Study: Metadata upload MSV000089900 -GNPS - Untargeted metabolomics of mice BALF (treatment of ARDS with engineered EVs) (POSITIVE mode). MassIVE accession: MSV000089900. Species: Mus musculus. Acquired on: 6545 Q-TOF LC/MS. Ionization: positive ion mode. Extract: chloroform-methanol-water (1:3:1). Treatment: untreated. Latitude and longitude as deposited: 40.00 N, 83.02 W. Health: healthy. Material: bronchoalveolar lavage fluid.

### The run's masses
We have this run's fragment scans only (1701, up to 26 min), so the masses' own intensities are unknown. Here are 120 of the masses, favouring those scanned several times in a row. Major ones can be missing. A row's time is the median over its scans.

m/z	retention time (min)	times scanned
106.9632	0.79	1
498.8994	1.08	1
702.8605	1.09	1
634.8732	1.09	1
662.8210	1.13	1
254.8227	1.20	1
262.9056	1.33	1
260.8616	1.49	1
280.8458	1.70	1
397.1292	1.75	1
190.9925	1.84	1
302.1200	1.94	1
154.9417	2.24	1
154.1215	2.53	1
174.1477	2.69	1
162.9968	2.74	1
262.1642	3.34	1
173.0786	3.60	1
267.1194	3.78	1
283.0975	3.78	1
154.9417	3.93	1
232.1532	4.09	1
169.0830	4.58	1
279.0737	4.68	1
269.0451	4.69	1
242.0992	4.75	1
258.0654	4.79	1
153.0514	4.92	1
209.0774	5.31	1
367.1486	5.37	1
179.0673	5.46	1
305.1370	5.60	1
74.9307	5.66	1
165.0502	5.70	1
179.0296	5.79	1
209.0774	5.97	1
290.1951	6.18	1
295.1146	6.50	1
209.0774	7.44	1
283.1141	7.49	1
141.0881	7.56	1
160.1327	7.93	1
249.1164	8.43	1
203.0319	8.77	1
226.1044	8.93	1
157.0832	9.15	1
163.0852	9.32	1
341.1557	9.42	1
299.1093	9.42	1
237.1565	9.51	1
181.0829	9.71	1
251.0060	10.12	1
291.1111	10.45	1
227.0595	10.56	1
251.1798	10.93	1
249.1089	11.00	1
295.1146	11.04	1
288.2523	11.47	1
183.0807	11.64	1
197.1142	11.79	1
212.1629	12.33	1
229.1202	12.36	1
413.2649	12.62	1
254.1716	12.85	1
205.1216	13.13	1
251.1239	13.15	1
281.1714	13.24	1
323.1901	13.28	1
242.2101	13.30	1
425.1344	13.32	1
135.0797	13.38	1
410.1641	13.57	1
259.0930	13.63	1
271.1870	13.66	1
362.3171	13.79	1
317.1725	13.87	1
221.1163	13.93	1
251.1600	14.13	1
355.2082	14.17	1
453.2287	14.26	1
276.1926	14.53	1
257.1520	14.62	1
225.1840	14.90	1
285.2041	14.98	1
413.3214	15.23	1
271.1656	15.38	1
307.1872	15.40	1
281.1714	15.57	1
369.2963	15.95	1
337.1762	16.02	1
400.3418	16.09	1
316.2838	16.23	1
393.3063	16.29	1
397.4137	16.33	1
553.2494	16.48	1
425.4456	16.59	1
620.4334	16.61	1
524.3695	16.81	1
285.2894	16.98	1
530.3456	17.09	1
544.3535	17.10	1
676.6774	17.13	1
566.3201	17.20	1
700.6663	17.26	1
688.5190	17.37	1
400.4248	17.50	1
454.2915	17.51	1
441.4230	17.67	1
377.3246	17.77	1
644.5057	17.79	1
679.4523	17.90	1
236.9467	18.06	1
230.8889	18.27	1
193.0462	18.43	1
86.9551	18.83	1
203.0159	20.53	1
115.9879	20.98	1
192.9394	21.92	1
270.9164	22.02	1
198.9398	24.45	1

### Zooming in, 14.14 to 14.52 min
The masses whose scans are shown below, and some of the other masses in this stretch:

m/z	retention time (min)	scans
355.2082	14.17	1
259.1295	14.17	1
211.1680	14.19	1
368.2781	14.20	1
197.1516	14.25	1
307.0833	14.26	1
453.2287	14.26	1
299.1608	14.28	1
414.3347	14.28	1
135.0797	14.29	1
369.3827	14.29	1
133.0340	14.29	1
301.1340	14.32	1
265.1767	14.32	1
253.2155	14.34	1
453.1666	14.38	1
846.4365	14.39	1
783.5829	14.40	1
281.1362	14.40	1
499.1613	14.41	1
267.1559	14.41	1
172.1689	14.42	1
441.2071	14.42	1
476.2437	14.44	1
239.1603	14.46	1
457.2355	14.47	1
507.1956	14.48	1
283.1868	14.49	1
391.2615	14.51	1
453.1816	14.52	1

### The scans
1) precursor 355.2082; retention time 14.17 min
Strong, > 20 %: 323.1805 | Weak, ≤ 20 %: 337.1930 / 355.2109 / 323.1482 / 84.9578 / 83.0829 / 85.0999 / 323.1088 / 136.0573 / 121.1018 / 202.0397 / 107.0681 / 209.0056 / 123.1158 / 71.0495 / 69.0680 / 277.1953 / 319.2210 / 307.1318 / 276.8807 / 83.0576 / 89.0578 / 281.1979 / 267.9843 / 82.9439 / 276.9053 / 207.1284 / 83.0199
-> Neutral losses: CH4O to 323.1805.

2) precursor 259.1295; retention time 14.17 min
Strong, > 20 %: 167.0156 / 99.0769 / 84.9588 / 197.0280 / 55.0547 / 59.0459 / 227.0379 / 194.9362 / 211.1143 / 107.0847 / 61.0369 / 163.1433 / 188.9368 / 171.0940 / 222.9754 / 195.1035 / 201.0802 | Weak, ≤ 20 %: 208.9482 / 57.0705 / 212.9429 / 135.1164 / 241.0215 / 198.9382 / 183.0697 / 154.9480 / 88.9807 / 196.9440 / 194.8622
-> Unassigned.

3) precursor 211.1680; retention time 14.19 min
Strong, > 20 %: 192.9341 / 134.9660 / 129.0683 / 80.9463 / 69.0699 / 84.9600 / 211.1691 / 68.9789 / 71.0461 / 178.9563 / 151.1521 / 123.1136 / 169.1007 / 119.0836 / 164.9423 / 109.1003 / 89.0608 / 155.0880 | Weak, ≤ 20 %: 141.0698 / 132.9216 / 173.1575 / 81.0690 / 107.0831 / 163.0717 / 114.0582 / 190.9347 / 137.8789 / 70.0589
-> Unknown.

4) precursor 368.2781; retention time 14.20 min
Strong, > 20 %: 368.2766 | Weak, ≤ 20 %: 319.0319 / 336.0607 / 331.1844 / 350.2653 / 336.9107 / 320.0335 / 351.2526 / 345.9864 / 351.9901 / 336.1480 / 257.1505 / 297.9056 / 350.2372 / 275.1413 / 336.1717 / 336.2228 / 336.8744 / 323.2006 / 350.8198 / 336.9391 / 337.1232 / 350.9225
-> Best ion formula, uncertain: C21H38NO4+. This scan alone may not settle the call.

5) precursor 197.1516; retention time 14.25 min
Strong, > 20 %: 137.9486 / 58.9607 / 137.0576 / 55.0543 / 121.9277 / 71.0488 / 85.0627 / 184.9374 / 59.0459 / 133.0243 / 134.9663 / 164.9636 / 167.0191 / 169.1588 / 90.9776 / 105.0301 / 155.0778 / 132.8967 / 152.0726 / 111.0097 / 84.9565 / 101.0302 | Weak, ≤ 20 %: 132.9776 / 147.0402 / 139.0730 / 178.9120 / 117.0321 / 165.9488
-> Best ion formula, uncertain: C12H21O2+. This scan alone may not settle the call. Some main peaks are unassigned, so the spectrum may be mixed.

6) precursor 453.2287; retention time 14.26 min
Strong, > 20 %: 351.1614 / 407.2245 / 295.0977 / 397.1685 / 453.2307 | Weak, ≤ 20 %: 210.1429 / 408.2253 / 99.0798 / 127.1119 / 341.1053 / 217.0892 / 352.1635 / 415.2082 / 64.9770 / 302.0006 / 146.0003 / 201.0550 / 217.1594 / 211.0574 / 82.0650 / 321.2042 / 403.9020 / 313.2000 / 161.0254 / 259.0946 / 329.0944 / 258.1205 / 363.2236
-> Neutral losses: CH2O2 to 407.2245.

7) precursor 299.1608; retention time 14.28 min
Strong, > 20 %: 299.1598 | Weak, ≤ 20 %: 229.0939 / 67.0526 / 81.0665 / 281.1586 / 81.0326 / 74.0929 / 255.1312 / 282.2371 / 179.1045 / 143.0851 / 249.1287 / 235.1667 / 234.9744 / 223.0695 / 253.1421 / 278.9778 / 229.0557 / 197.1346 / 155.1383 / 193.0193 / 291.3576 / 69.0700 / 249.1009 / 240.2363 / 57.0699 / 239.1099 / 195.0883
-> Unknown.

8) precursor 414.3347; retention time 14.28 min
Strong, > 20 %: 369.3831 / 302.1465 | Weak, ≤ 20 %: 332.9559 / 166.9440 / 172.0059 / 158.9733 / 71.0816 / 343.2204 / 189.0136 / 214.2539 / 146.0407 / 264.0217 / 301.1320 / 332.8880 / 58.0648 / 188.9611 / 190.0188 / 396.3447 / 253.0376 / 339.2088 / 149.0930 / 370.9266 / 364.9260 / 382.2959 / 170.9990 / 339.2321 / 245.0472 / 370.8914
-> Best ion formula, uncertain: C27H44NO2+. This scan alone may not settle the call. Some main peaks are unassigned, so the spectrum may be mixed.

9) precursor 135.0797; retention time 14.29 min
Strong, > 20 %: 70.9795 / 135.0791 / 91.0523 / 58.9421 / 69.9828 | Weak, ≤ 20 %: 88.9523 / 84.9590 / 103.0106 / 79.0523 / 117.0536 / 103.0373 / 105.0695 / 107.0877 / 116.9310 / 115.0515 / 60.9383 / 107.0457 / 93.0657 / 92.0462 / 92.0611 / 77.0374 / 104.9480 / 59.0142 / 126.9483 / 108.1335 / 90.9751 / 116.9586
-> Best ion formula, uncertain: C9H11O+. This scan alone may not settle the call. Some main peaks are unassigned, so the spectrum may be mixed.

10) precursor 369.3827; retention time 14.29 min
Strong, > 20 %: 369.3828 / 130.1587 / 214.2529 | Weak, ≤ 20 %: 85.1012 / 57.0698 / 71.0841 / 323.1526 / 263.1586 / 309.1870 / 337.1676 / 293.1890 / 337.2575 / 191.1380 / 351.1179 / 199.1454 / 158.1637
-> Tentatively 1-octyl-3-tetradecylurea, CCCCCCCCCCCCCCNC(=O)NCCCCCCCC or a related isomer (C23H48N2O, [M+H]+). Likely class: Organic carbonic acids and derivatives.
Possible structures for C23H48N2O [M+H]+ (probability):
  1-octyl-3-tetradecylurea, CCCCCCCCCCCCCCNC(=O)NCCCCCCCC: 0.49
  something else: 0.51
Peaks:
  m/z 57.0698 C4H9+
  m/z 85.1012 C6H13+
  m/z 130.1587 C8H20N+
  m/z 214.2529 C14H32N+
  m/z 369.3828 precursor

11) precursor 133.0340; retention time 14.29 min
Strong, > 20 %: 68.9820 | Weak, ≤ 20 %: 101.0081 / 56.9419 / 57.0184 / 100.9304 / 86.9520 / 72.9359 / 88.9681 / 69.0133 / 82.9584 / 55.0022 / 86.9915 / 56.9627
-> Probably not a sample metabolite as such: magnesium adduct ion, MgC3H9O4+.

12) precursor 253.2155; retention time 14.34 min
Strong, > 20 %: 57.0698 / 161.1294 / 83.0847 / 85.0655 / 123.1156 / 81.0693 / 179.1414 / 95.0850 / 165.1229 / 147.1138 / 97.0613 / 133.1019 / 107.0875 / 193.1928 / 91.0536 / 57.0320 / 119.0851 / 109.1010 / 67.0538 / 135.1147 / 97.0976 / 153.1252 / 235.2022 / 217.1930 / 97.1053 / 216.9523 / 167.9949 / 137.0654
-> Ion formula C16H29O2+; adduct and structure open.

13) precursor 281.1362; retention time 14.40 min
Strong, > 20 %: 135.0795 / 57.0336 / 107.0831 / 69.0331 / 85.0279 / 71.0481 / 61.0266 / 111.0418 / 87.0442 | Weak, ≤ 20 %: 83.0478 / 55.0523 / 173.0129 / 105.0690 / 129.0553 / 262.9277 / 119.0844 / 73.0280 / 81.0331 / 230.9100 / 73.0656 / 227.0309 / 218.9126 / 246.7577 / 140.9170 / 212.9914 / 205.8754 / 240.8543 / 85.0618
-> Ion formula C15H21O5+; adduct and structure open.
Possible structures for C15H22O6 [M+H-H2O]+ (probability):
  Cc1ccc(C2OC(CO)C(O)C(C(O)CO)O2)cc1C: 0.27
  Cc1ccc(C2OCC(O)C(C(O)C(O)CO)O2)cc1C: 0.09
  Cc1ccc(C2OCC(O)C(C(O)C(O)CO)O2)c(C)c1: 0.07
  something else: 0.57
Peaks:
  m/z 57.0336 C3H5O+
  m/z 69.0331 C4H5O+
  m/z 71.0481 C4H7O+
  m/z 73.0280 C3H5O2+
  m/z 81.0331 C5H5O+
  m/z 83.0478 C5H7O+
  m/z 85.0279 C4H5O2+
  m/z 87.0442 C4H7O2+
  m/z 105.0690 C8H9+
  m/z 119.0844 C9H11+
  m/z 135.0795 C9H11O+

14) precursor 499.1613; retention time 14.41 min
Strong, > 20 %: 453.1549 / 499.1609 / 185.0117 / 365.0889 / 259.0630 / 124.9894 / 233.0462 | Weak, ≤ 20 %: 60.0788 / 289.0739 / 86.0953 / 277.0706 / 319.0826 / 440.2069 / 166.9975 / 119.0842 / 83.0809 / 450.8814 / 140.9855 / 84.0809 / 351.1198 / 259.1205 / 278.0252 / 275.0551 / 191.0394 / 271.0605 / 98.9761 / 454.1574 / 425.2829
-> Neutral losses: CH2O2 to 453.1549. Ranked ion formulas (unconfirmed): C23H31O10S+ 0.23.

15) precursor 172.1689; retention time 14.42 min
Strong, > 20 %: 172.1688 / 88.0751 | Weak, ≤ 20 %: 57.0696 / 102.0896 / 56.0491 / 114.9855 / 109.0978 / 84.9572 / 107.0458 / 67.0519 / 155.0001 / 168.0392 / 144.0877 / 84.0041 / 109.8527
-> Likely formula C10H21NO ([M+H]+, ion C10H22NO+).
Possible structures for C10H21NO [M+H]+ (probability):
  Decanamide, CCCCCCCCCC(N)=O: 0.16
  something else: 0.84
Peaks:
  m/z 56.0491 C3H6N+
  m/z 57.0696 C4H9+
  m/z 88.0751 C4H10NO+ loss of C6H12
  m/z 172.1688 precursor

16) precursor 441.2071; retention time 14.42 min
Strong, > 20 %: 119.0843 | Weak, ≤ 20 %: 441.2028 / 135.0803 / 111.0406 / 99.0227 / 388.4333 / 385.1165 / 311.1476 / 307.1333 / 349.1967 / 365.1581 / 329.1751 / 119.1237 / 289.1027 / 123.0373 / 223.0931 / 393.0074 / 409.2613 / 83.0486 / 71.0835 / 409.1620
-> Unknown.

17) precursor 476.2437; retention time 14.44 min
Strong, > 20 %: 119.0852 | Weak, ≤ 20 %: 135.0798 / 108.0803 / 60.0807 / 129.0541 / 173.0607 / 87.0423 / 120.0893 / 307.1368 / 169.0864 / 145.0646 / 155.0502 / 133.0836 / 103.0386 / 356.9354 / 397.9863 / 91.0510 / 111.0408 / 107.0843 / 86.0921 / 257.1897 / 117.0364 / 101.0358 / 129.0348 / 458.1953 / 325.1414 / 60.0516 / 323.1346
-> Unassigned.

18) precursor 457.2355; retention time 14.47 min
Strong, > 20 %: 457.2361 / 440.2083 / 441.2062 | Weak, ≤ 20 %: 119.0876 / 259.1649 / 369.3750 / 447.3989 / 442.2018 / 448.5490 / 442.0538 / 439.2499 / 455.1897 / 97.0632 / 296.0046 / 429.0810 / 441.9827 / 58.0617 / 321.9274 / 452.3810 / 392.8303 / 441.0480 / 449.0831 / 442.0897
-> Neutral losses: NH3 to 440.2083. Ranked ion formulas (unconfirmed): C22H37N2O6S+ 0.47; C18H37N2O11+ 0.41.

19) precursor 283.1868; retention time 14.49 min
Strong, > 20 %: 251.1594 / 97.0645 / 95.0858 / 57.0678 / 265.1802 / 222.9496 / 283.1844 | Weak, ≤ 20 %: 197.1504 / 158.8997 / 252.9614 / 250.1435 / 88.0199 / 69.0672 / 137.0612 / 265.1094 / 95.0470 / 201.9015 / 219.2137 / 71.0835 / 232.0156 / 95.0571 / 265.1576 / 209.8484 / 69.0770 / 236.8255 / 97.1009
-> Best ion formula, uncertain: C14H28NaO4+.
Peaks:
  m/z 95.0470 C4H8NaO+
  m/z 95.0858 C7H11+
  m/z 97.0645 C6H9O+
  m/z 197.1504 C10H22NaO2+ loss of C4H6O2
  m/z 251.1594 C13H24NaO3+ loss of CH4O
  m/z 283.1844 precursor

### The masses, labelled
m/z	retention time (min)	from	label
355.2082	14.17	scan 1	unassigned
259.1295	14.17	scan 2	unassigned
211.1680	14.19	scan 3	unassigned
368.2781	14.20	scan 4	tentatively C21H38NO4+
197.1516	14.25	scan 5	tentatively C12H21O2+ (the spectrum may be mixed)
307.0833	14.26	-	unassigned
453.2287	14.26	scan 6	unassigned
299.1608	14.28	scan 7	unassigned
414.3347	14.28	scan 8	tentatively C27H44NO2+ (the spectrum may be mixed)
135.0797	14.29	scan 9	tentatively C9H11O+ (the spectrum may be mixed)
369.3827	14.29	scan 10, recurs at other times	tentatively 1-octyl-3-tetradecylurea or an isomer, C23H48N2O [M+H]+, usually a lab contaminant (perhaps background, or a peak's tail)
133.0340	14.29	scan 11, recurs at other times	probably a magnesium adduct ion (perhaps background, or a peak's tail)
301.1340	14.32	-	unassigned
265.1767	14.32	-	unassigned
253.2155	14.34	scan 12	probably C16H29O2+
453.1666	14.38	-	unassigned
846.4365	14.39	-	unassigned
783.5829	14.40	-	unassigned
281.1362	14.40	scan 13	C15H21O5+
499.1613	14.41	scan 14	unassigned
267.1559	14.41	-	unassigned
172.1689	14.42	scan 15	probably C10H21NO [M+H]+
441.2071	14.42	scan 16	unassigned
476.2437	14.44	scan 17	unassigned
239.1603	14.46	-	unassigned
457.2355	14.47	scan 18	unassigned
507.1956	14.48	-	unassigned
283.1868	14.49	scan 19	tentatively C14H28NaO4+
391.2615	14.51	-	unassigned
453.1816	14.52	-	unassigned